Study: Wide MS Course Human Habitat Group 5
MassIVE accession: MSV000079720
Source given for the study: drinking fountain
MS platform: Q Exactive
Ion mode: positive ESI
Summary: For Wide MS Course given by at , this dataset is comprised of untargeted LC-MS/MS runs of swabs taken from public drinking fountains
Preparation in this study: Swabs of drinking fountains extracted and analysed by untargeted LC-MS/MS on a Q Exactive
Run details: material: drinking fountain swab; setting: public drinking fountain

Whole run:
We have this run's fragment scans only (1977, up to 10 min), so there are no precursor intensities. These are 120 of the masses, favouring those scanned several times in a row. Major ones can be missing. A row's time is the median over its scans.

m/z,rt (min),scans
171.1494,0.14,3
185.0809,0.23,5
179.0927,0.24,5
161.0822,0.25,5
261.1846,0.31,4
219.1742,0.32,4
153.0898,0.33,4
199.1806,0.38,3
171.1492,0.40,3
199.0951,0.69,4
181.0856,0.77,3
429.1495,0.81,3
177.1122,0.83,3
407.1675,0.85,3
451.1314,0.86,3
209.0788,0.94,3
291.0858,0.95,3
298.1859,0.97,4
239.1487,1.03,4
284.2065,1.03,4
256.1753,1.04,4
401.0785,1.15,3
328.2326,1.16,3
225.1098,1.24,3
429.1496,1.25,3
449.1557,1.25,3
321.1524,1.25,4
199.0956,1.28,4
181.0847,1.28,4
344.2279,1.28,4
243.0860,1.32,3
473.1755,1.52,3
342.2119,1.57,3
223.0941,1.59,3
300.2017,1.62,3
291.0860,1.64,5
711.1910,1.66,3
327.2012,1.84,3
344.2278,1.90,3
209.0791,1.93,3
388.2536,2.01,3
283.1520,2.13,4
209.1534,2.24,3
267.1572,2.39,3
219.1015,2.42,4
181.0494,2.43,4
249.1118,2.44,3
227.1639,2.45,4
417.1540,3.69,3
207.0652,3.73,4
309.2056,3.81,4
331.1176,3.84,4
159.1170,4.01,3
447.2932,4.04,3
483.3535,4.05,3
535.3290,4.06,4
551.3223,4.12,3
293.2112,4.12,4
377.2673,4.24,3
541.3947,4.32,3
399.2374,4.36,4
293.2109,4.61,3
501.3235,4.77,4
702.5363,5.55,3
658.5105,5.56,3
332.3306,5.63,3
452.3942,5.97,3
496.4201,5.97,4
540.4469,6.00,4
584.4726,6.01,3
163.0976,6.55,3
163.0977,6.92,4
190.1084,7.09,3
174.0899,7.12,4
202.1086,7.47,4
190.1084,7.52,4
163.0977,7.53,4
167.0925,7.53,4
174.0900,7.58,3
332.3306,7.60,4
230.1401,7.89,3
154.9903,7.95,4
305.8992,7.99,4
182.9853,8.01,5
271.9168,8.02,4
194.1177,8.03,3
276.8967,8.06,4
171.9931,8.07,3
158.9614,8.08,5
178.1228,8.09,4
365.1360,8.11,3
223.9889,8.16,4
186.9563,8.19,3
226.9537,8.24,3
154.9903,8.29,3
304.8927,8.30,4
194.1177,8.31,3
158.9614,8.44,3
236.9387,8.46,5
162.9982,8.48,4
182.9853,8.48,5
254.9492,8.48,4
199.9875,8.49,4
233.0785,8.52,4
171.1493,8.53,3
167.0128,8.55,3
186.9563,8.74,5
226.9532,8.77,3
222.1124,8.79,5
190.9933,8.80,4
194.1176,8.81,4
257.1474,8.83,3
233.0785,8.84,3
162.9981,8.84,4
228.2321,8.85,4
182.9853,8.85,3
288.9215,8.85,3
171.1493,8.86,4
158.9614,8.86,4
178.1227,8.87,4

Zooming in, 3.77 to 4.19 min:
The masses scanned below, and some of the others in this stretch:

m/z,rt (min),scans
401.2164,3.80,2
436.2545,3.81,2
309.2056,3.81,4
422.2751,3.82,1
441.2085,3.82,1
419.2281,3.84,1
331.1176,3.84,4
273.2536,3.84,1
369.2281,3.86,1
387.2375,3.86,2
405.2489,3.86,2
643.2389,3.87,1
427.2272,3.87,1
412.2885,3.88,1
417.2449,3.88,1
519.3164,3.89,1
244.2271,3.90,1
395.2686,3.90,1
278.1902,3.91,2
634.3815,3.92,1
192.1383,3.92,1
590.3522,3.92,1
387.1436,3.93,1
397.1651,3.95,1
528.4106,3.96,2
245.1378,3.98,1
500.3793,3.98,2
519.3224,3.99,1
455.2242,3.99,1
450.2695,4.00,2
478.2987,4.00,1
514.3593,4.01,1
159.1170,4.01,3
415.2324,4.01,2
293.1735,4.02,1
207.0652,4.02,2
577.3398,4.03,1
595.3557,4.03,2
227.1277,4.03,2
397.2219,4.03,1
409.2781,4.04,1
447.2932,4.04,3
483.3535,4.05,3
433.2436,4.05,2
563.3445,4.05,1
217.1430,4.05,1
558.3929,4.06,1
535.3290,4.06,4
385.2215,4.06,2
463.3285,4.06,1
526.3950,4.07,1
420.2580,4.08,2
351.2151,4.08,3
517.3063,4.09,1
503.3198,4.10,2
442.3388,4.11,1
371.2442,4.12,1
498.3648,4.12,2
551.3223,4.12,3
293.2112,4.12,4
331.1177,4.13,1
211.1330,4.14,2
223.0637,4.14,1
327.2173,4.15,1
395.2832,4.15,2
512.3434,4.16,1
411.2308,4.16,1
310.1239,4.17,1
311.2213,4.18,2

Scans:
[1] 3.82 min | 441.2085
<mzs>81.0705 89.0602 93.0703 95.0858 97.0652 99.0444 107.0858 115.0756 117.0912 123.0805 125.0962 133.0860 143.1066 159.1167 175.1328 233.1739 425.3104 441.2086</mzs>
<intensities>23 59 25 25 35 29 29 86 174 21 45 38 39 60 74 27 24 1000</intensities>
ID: Best ion formula, uncertain: C20H34NaO9+.
Annotated peaks:
  81.0705 = C6H9+
  89.0602 = C4H9O2+
  93.0703 = C7H9+
  95.0858 = C7H11+
  97.0652 = C6H9O+
  99.0444 = C5H7O2+
  107.0858 = C8H11+
  115.0756 = C6H11O2+
  117.0912 = C6H13O2+
  123.0805 = C8H11O+
  125.0962 = C8H13O+
  143.1066 = C8H15O2+
  159.1167 = C12H15+
  175.1328 = C9H19O3+
  233.1739 = C12H25O4+
  441.2086 = C20H34NaO9+ (precursor)

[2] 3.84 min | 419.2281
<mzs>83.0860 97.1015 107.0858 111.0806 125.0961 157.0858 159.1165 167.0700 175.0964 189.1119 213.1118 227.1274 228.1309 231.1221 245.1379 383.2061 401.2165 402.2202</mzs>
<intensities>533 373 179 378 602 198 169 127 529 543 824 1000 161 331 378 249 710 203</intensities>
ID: Best ion formula, uncertain: C20H35O9+.
Annotated peaks:
  83.0860 = C6H11+
  97.1015 = C7H13+
  107.0858 = C8H11+
  111.0806 = C7H11O+
  125.0961 = C8H13O+
  157.0858 = C8H13O3+
  159.1165 = C12H15+
  167.0700 = C9H11O3+
  175.0964 = C8H15O4+
  189.1119 = C9H17O4+
  213.1118 = C11H17O4+
  227.1274 = C12H19O4+
  231.1221 = C11H19O5+
  245.1379 = C12H21O5+
  383.2061 = C20H31O7+
  401.2165 = C20H33O8+

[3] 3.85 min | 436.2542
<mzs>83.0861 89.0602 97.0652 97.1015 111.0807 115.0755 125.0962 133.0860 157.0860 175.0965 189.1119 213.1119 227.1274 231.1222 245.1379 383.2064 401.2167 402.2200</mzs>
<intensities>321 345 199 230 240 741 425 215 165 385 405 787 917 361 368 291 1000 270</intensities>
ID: Best ion formula, uncertain: C20H38NO9+.
Annotated peaks:
  83.0861 = C6H11+
  89.0602 = C4H9O2+
  97.0652 = C6H9O+
  97.1015 = C7H13+
  111.0807 = C7H11O+
  115.0755 = C6H11O2+
  125.0962 = C8H13O+
  157.0860 = C8H13O3+
  175.0965 = C8H15O4+
  189.1119 = C9H17O4+
  213.1119 = C11H17O4+
  227.1274 = C12H19O4+
  231.1222 = C11H19O5+
  245.1379 = C12H21O5+
  383.2064 = C20H31O7+
  401.2167 = C20H33O8+

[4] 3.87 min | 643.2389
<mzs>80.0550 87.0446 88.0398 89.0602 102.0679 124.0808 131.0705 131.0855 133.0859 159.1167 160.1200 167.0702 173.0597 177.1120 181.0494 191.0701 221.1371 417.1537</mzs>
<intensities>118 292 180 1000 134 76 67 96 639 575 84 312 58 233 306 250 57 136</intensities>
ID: Best ion formula, uncertain: C33H39O13+.
Annotated peaks:
  87.0446 = C4H7O2+
  89.0602 = C4H9O2+
  131.0705 = C6H11O3+
  131.0855 = C10H11+
  159.1167 = C12H15+
  167.0702 = C9H11O3+
  173.0597 = C11H9O2+
  181.0494 = C9H9O4+
  191.0701 = C11H11O3+
  417.1537 = C22H25O8+

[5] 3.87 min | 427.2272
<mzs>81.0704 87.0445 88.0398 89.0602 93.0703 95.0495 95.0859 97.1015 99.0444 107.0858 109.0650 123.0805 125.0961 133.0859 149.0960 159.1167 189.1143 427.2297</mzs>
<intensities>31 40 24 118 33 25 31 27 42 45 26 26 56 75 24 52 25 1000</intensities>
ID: Fragments with one fitting formula: 159.1167 C12H15+, 149.0960 C10H13O+, 125.0961 C8H13O+, 123.0805 C8H11O+, 109.0650 C7H9O+, 107.0858 C8H11+, 99.0444 C5H7O2+, 97.1015 C7H13+, 95.0859 C7H11+, 95.0495 C6H7O+, 93.0703 C7H9+, 89.0602 C4H9O2+, 88.0398 C3H6NO2+, 87.0445 C4H7O2+, 81.0704 C6H9+. Often a marker: 89.0602 (polyethylene glycol unit); isomers are possible. Formula candidates: C17H35N2O10+ 0.14.

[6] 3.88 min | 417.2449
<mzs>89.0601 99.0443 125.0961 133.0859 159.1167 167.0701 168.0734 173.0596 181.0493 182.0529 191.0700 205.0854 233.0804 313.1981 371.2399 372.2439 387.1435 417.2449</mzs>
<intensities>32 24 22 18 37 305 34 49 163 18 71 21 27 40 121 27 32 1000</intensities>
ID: C19H38NaO8+; most likely C19H38O8 as [M+Na]+. No structure assigned. Another ion of the same compound would help confirm this.
Annotated peaks:
  89.0601 = C4H9O2+
  99.0443 = C5H7O2+
  125.0961 = C8H13O+
  159.1167 = C12H15+
  167.0701 = C9H11O3+
  173.0596 = C11H9O2+
  181.0493 = C9H9O4+
  191.0700 = C11H11O3+
  205.0854 = C12H13O3+
  313.1981 = C15H30NaO5+
  371.2399 = C18H36NaO6+
  417.2449 = C19H38NaO8+ (precursor)

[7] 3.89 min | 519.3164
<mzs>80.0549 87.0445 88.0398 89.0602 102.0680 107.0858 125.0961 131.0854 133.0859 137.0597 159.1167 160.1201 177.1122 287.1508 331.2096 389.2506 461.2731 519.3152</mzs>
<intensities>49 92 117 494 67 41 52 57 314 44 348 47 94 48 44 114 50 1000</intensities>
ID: Fragments with one fitting formula: 159.1167 C12H15+, 131.0854 C10H11+, 125.0961 C8H13O+, 107.0858 C8H11+, 89.0602 C4H9O2+, 88.0398 C3H6NO2+, 87.0445 C4H7O2+. Often a marker: 89.0602 (polyethylene glycol unit); isomers are possible.

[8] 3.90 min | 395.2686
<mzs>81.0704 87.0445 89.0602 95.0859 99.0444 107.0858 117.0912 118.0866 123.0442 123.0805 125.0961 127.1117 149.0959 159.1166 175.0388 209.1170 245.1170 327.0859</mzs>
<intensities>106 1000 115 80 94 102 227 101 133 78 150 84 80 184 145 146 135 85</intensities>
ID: Fragments with one fitting formula: 159.1166 C12H15+, 149.0959 C10H13O+, 127.1117 C8H15O+, 125.0961 C8H13O+, 123.0805 C8H11O+, 123.0442 C7H7O2+, 118.0866 C5H12NO2+, 117.0912 C6H13O2+, 107.0858 C8H11+, 99.0444 C5H7O2+, 95.0859 C7H11+, 89.0602 C4H9O2+, 87.0445 C4H7O2+, 81.0704 C6H9+. Formula candidates: C25H35N2O2+ 0.38.

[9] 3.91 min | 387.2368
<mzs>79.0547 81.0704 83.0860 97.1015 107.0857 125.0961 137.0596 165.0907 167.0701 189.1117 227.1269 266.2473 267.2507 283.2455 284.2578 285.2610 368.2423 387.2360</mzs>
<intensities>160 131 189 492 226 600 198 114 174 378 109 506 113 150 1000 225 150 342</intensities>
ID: The ion is C20H35O7+. This scan alone may not settle the call.
Annotated peaks:
  79.0547 = C6H7+
  81.0704 = C6H9+
  83.0860 = C6H11+
  97.1015 = C7H13+
  107.0857 = C8H11+
  125.0961 = C8H13O+
  137.0596 = C8H9O2+
  165.0907 = C10H13O2+
  167.0701 = C9H11O3+
  189.1117 = C9H17O4+
  227.1269 = C12H19O4+
  387.2360 = C20H35O7+ (precursor)

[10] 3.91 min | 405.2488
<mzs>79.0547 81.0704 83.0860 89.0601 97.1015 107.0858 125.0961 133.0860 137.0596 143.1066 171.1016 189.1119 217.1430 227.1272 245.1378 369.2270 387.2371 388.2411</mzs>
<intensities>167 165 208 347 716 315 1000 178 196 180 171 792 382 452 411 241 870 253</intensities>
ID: Best ion formula, uncertain: C20H37O8+.
Annotated peaks:
  79.0547 = C6H7+
  81.0704 = C6H9+
  83.0860 = C6H11+
  89.0601 = C4H9O2+
  97.1015 = C7H13+
  107.0858 = C8H11+
  125.0961 = C8H13O+
  137.0596 = C8H9O2+
  143.1066 = C8H15O2+
  171.1016 = C9H15O3+
  189.1119 = C9H17O4+
  217.1430 = C11H21O4+
  227.1272 = C12H19O4+
  245.1378 = C12H21O5+
  369.2270 = C20H33O6+
  387.2371 = C20H35O7+

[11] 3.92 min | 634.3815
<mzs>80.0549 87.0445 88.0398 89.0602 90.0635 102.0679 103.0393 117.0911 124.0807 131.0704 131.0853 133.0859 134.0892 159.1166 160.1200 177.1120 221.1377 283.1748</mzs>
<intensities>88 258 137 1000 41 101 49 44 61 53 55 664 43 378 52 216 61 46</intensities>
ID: Fragments with one fitting formula: 159.1166 C12H15+, 131.0853 C10H11+, 131.0704 C6H11O3+, 89.0602 C4H9O2+, 88.0398 C3H6NO2+, 87.0445 C4H7O2+. Often a marker: 89.0602 (polyethylene glycol unit); isomers are possible. Formula candidates: C31H56NO12+ 0.09.

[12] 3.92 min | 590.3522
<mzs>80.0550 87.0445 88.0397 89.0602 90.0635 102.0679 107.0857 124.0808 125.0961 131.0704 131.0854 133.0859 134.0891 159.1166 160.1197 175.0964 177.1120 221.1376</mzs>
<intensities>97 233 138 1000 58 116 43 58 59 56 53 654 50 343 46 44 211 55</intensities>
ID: Formula candidates: C29H52NO11+ 0.68. Under C29H52NO11+: assigned ions: 221.1376 C10H21O5+, 175.0964 C8H15O4+, 159.1166 C12H15+, 131.0854 C10H11+, 131.0704 C6H11O3+, 125.0961 C8H13O+, 107.0857 C8H11+, 89.0602 C4H9O2+, 87.0445 C4H7O2+.

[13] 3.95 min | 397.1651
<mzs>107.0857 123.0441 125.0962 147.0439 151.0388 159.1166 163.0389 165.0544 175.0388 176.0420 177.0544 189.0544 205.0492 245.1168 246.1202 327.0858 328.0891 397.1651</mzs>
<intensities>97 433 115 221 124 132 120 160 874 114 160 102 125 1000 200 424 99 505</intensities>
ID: Best ion formula, uncertain: C23H25O6+.
Annotated peaks:
  107.0857 = C8H11+
  123.0441 = C7H7O2+
  125.0962 = C8H13O+
  147.0439 = C9H7O2+
  151.0388 = C8H7O3+
  159.1166 = C12H15+
  163.0389 = C9H7O3+
  165.0544 = C9H9O3+
  175.0388 = C10H7O3+
  177.0544 = C10H9O3+
  189.0544 = C11H9O3+
  205.0492 = C11H9O4+
  245.1168 = C15H17O3+
  327.0858 = C18H15O6+
  397.1651 = C23H25O6+ (precursor)

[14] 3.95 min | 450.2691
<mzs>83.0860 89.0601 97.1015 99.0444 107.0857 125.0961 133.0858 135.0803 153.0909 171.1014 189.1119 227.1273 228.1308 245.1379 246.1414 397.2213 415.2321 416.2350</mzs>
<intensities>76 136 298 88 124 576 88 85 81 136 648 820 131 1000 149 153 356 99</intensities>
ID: Best ion formula, uncertain: C21H40NO9+.
Annotated peaks:
  83.0860 = C6H11+
  89.0601 = C4H9O2+
  97.1015 = C7H13+
  99.0444 = C5H7O2+
  107.0857 = C8H11+
  125.0961 = C8H13O+
  135.0803 = C9H11O+
  153.0909 = C9H13O2+
  171.1014 = C9H15O3+
  189.1119 = C9H17O4+
  227.1273 = C12H19O4+
  245.1379 = C12H21O5+
  397.2213 = C21H33O7+
  415.2321 = C21H35O8+

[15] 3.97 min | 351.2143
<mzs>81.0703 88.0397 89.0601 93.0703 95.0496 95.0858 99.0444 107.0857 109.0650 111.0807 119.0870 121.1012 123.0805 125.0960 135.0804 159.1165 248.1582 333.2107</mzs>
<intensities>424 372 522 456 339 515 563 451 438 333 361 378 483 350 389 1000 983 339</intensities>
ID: Fragments with one fitting formula: 159.1165 C12H15+, 135.0804 C9H11O+, 125.0960 C8H13O+, 123.0805 C8H11O+, 121.1012 C9H13+, 111.0807 C7H11O+, 109.0650 C7H9O+, 107.0857 C8H11+, 99.0444 C5H7O2+, 95.0858 C7H11+, 95.0496 C6H7O+, 93.0703 C7H9+, 89.0601 C4H9O2+, 88.0397 C3H6NO2+, 81.0703 C6H9+. Often a marker: 89.0601 (polyethylene glycol unit); isomers are possible.

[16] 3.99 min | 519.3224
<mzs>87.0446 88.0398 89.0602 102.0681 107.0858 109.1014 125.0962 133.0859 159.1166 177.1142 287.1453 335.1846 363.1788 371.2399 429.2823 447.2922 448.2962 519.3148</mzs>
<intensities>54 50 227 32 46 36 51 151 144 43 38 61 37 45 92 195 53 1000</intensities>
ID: Fragments with one fitting formula: 159.1166 C12H15+, 125.0962 C8H13O+, 109.1014 C8H13+, 107.0858 C8H11+, 89.0602 C4H9O2+, 88.0398 C3H6NO2+, 87.0446 C4H7O2+. Often a marker: 89.0602 (polyethylene glycol unit); isomers are possible.

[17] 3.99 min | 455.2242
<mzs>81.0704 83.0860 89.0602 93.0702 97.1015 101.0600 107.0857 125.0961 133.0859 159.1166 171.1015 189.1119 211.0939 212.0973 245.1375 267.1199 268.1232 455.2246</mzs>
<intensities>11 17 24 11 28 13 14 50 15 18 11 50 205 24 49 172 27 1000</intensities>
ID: Best ion formula, uncertain: C21H36NaO9+.
Annotated peaks:
  81.0704 = C6H9+
  83.0860 = C6H11+
  89.0602 = C4H9O2+
  93.0702 = C7H9+
  97.1015 = C7H13+
  101.0600 = C5H9O2+
  107.0857 = C8H11+
  125.0961 = C8H13O+
  159.1166 = C12H15+
  171.1015 = C9H15O3+
  189.1119 = C9H17O4+
  211.0939 = C9H16NaO4+
  245.1375 = C12H21O5+
  267.1199 = C12H20NaO5+
  455.2246 = C21H36NaO9+ (precursor)

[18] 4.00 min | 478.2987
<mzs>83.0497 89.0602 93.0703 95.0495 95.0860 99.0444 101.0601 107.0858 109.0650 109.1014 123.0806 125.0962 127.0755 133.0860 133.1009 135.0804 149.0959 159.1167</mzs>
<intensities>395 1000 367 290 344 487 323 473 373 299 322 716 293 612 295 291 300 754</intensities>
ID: Best ion formula, uncertain: C23H44NO9+.
Annotated peaks:
  83.0497 = C5H7O+
  89.0602 = C4H9O2+
  93.0703 = C7H9+
  95.0495 = C6H7O+
  95.0860 = C7H11+
  99.0444 = C5H7O2+
  101.0601 = C5H9O2+
  107.0858 = C8H11+
  109.0650 = C7H9O+
  109.1014 = C8H13+
  123.0806 = C8H11O+
  125.0962 = C8H13O+
  127.0755 = C7H11O2+
  135.0804 = C9H11O+
  149.0959 = C10H13O+
  159.1167 = C12H15+

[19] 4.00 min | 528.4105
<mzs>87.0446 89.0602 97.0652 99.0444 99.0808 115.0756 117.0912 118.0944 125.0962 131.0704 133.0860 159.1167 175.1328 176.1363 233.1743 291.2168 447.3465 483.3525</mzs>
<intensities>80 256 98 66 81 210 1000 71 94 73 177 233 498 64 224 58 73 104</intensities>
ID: C26H58NO9+; most likely C26H54O9 as [M+NH4]+. No structure assigned. This scan alone may not settle the call.
Annotated peaks:
  87.0446 = C4H7O2+
  89.0602 = C4H9O2+
  97.0652 = C6H9O+
  99.0444 = C5H7O2+
  99.0808 = C6H11O+
  115.0756 = C6H11O2+
  117.0912 = C6H13O2+
  125.0962 = C8H13O+
  131.0704 = C6H11O3+
  159.1167 = C12H15+
  175.1328 = C9H19O3+
  233.1743 = C12H25O4+
  483.3525 = C24H51O9+
Ranked candidates for C26H54O9 [M+NH4]+:
  CCOCC(C)OCC(C)OCC(C)OCC(C)OCC(C)OCC(C)OCC(C)OCC(C)O: 0.17
  CCOC(C)COC(C)COC(C)COC(C)COC(C)COC(C)COC(C)COC(C)CO: 0.10
  none of these: 0.73

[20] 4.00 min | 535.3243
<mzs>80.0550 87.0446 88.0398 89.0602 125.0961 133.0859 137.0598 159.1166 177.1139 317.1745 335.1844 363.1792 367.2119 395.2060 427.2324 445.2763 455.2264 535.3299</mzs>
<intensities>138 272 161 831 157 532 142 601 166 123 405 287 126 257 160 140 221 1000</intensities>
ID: Fragments with one fitting formula: 159.1166 C12H15+, 125.0961 C8H13O+, 89.0602 C4H9O2+, 88.0398 C3H6NO2+, 87.0446 C4H7O2+. Often a marker: 89.0602 (polyethylene glycol unit); isomers are possible.

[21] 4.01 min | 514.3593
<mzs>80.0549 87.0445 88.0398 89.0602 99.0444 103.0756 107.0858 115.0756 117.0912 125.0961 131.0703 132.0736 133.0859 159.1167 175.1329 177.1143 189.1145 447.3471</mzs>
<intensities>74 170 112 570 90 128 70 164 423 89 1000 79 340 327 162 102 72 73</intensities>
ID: Fragments with one fitting formula: 159.1167 C12H15+, 131.0703 C6H11O3+, 125.0961 C8H13O+, 117.0912 C6H13O2+, 115.0756 C6H11O2+, 107.0858 C8H11+, 103.0756 C5H11O2+, 99.0444 C5H7O2+, 89.0602 C4H9O2+, 88.0398 C3H6NO2+, 87.0445 C4H7O2+. Often a marker: 89.0602 (polyethylene glycol unit); isomers are possible. Formula candidates: C24H52NO10+ 0.18.

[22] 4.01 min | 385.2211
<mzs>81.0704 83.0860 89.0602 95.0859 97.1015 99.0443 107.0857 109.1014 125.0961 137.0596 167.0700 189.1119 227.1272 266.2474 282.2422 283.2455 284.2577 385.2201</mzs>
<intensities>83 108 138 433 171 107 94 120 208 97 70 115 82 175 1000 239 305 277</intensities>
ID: Best ion formula, uncertain: C20H33O7+. Another ion of the same compound would help confirm this. Much of the strong signal is not assigned to this ion.

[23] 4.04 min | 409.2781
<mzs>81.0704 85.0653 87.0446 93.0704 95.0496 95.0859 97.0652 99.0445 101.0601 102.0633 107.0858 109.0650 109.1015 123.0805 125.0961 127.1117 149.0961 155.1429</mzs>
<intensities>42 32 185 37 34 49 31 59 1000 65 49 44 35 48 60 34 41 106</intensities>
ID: Fragments with one fitting formula: 155.1429 C10H19O+, 125.0961 C8H13O+, 101.0601 C5H9O2+, 99.0445 C5H7O2+, 87.0446 C4H7O2+. Formula candidates: C20H41O8+ 0.49.

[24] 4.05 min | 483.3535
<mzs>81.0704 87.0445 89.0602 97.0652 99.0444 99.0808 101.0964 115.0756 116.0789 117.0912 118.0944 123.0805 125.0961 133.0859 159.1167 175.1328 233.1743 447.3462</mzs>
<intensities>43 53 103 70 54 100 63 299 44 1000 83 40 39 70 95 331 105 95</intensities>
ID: [M+H]+ of C24H50O9; probably PPG (8), CC(O)COC(C)COC(C)COC(C)COC(C)COC(C)COC(C)COC(C)CO or a near isomer.
Annotated peaks:
  81.0704 = C6H9+
  87.0445 = C4H7O2+
  89.0602 = C4H9O2+
  97.0652 = C6H9O+
  99.0444 = C5H7O2+
  99.0808 = C6H11O+
  101.0964 = C6H13O+
  115.0756 = C6H11O2+
  117.0912 = C6H13O2+
  159.1167 = C12H15+
  175.1328 = C9H19O3+
  233.1743 = C12H25O4+
Ranked candidates for C24H50O9 [M+H]+:
  PPG (8), CC(O)COC(C)COC(C)COC(C)COC(C)COC(C)COC(C)COC(C)CO: 0.32
  CC(O)COC(C)COC(C)COC(C)COCC(C)OCC(C)OCC(C)OCC(C)O: 0.06
  none of these: 0.62

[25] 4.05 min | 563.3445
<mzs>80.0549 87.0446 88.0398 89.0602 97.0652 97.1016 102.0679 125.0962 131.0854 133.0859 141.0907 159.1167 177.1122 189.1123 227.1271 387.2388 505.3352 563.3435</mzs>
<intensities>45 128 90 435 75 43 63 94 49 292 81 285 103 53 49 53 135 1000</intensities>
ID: Fragments with one fitting formula: 159.1167 C12H15+, 131.0854 C10H11+, 125.0962 C8H13O+, 97.1016 C7H13+, 97.0652 C6H9O+, 89.0602 C4H9O2+, 88.0398 C3H6NO2+, 87.0446 C4H7O2+. Often a marker: 89.0602 (polyethylene glycol unit); isomers are possible.

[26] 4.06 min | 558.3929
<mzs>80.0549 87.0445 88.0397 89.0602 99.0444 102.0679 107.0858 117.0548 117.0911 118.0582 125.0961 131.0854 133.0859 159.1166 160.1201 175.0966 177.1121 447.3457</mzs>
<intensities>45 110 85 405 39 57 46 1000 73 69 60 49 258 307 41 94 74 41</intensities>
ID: Fragments with one fitting formula: 159.1166 C12H15+, 125.0961 C8H13O+, 117.0911 C6H13O2+, 117.0548 C5H9O3+, 89.0602 C4H9O2+, 88.0397 C3H6NO2+, 87.0445 C4H7O2+. Often a marker: 89.0602 (polyethylene glycol unit); isomers are possible.

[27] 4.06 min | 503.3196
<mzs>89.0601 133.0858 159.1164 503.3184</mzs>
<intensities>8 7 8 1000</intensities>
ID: C24H48NaO9+; most likely C24H48O9 as [M+Na]+. No structure assigned. Another ion of the same compound would help confirm this.
Annotated peaks:
  89.0601 = C4H9O2+
  159.1164 = C12H15+
  503.3184 = C24H48NaO9+ (precursor)

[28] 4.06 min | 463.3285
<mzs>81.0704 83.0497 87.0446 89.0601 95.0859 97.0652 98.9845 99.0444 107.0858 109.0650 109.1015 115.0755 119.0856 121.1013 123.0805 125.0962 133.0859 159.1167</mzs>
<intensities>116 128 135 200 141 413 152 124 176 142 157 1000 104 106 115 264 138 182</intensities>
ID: Fragments with one fitting formula: 159.1167 C12H15+, 125.0962 C8H13O+, 123.0805 C8H11O+, 121.1013 C9H13+, 119.0856 C9H11+, 115.0755 C6H11O2+, 109.1015 C8H13+, 109.0650 C7H9O+, 107.0858 C8H11+, 99.0444 C5H7O2+, 97.0652 C6H9O+, 95.0859 C7H11+, 89.0601 C4H9O2+, 87.0446 C4H7O2+, 83.0497 C5H7O+, 81.0704 C6H9+. Often a marker: 89.0601 (polyethylene glycol unit); isomers are possible.

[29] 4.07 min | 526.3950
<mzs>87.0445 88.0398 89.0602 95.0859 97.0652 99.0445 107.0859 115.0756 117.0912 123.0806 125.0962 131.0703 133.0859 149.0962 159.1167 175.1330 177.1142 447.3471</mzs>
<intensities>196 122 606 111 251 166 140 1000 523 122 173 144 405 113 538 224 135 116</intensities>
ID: Best ion formula, uncertain: C26H56NO9+. The call may need more than this one scan.
Annotated peaks:
  87.0445 = C4H7O2+
  89.0602 = C4H9O2+
  95.0859 = C7H11+
  97.0652 = C6H9O+
  99.0445 = C5H7O2+
  107.0859 = C8H11+
  115.0756 = C6H11O2+
  117.0912 = C6H13O2+
  123.0806 = C8H11O+
  125.0962 = C8H13O+
  131.0703 = C6H11O3+
  149.0962 = C10H13O+
  159.1167 = C12H15+
  175.1330 = C9H19O3+
Ranked candidates for C26H52O9 [M+NH4]+:
  CCCCCCCCCCCC(=O)OCCOCCOCCOCCOCCOCCOCCO: 0.35
  none of these: 0.65

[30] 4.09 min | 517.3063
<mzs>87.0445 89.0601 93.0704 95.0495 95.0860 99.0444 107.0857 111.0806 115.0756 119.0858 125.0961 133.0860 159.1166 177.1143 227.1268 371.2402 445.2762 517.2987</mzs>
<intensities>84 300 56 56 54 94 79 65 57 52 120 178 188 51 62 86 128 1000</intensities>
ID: Fragments with one fitting formula: 159.1166 C12H15+, 125.0961 C8H13O+, 119.0858 C9H11+, 115.0756 C6H11O2+, 111.0806 C7H11O+, 107.0857 C8H11+, 99.0444 C5H7O2+, 95.0860 C7H11+, 95.0495 C6H7O+, 93.0704 C7H9+, 89.0601 C4H9O2+, 87.0445 C4H7O2+. Often a marker: 89.0601 (polyethylene glycol unit); isomers are possible.

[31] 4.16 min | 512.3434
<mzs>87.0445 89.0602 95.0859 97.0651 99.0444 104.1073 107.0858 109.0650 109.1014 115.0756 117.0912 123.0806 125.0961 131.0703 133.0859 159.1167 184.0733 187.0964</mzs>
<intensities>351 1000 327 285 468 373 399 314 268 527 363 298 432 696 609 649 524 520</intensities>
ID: Fragments with one fitting formula: 159.1167 C12H15+, 131.0703 C6H11O3+, 125.0961 C8H13O+, 123.0806 C8H11O+, 117.0912 C6H13O2+, 115.0756 C6H11O2+, 109.1014 C8H13+, 109.0650 C7H9O+, 107.0858 C8H11+, 104.1073 C5H14NO+, 99.0444 C5H7O2+, 97.0651 C6H9O+, 95.0859 C7H11+, 89.0602 C4H9O2+, 87.0445 C4H7O2+. Often a marker: 104.1073 (choline), 89.0602 (polyethylene glycol unit); isomers are possible. Formula candidates: C24H50NO10+ 0.21.

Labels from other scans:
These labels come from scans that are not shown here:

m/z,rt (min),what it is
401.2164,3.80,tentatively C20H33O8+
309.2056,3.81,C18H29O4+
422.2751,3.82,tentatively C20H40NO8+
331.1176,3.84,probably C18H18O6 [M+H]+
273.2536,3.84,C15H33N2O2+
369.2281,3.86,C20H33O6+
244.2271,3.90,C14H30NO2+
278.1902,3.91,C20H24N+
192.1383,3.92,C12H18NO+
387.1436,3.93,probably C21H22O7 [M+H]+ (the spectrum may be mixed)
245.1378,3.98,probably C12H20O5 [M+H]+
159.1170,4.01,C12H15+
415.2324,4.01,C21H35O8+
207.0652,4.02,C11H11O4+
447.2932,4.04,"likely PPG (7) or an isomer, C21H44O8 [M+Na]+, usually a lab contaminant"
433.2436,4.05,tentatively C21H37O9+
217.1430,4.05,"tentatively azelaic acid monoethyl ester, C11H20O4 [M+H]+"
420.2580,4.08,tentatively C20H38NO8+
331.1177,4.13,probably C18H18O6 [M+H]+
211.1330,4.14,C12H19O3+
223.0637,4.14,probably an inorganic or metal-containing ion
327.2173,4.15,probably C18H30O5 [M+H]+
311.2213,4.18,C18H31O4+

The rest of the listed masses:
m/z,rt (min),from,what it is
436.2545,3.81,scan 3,tentatively C20H38NO9+
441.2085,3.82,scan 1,tentatively C20H34NaO9+
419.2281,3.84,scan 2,tentatively C20H35O9+
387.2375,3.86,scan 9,probably C20H35O7+
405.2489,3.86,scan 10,tentatively C20H37O8+
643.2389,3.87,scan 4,tentatively C33H39O13+
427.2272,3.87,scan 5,unknown
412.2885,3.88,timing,probably [M+NH4]+ of the molecule that gives 417.2449 (C19H38O8)
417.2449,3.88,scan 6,probably C19H38O8 [M+Na]+
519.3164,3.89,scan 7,unknown
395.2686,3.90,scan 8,unknown
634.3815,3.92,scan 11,unknown
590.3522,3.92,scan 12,unknown
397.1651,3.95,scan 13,tentatively C23H25O6+
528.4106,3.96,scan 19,probably C26H54O9 [M+NH4]+
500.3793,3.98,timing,"probably [M+NH4]+ of the molecule that gives 483.3535 (likely PPG (8) or an isomer), usually a lab contaminant"
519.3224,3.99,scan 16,unknown
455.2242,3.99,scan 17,tentatively C21H36NaO9+
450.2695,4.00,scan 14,tentatively C21H40NO9+
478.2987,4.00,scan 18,tentatively C23H44NO9+
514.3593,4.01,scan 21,unknown
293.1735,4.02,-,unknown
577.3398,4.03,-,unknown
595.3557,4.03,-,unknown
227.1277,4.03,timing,probably [M+H-H2O]+ of the molecule that gives 245.1378 (C12H20O5)
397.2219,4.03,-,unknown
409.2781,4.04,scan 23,unknown
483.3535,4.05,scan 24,"likely PPG (8) or an isomer, C24H50O9 [M+H]+, usually a lab contaminant"
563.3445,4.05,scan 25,unknown
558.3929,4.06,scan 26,unknown
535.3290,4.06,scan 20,unknown
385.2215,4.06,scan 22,tentatively C20H33O7+ (the spectrum may be mixed)
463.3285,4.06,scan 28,unknown
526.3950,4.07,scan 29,tentatively C26H56NO9+
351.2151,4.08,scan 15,unknown
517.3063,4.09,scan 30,unknown
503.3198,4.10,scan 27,probably C24H48O9 [M+Na]+
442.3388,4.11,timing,"probably [M+NH4]+ of the molecule that gives 447.2932 (likely PPG (7) or an isomer), usually a lab contaminant"
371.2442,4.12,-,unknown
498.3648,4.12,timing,probably [M+NH4]+ of the molecule that gives 503.3198 (C24H48O9)
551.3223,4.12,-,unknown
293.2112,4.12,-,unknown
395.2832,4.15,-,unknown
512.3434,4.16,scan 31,unknown
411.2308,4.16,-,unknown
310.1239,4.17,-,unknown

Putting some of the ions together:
- At 3.88 min, 2 masses probably come from one molecule, C19H38O8: 417.2449 [M+Na]+ and 412.2885 [M+NH4]+.
- At 3.98 min, 2 masses probably come from one molecule, C12H20O5: 245.1378 [M+H]+ and 227.1277 [M+H-H2O]+.
- At 4.04 min, 2 masses probably come from one molecule, likely PPG (7) or an isomer (C21H44O8), usually a lab contaminant: 447.2932 [M+Na]+ and 442.3388 [M+NH4]+.
- At 4.05 min, 2 masses probably come from one molecule, likely PPG (8) or an isomer (C24H50O9), usually a lab contaminant: 483.3535 [M+H]+ and 500.3793 [M+NH4]+.
- At 4.10 min, 2 masses probably come from one molecule, C24H48O9: 503.3198 [M+Na]+ and 498.3648 [M+NH4]+.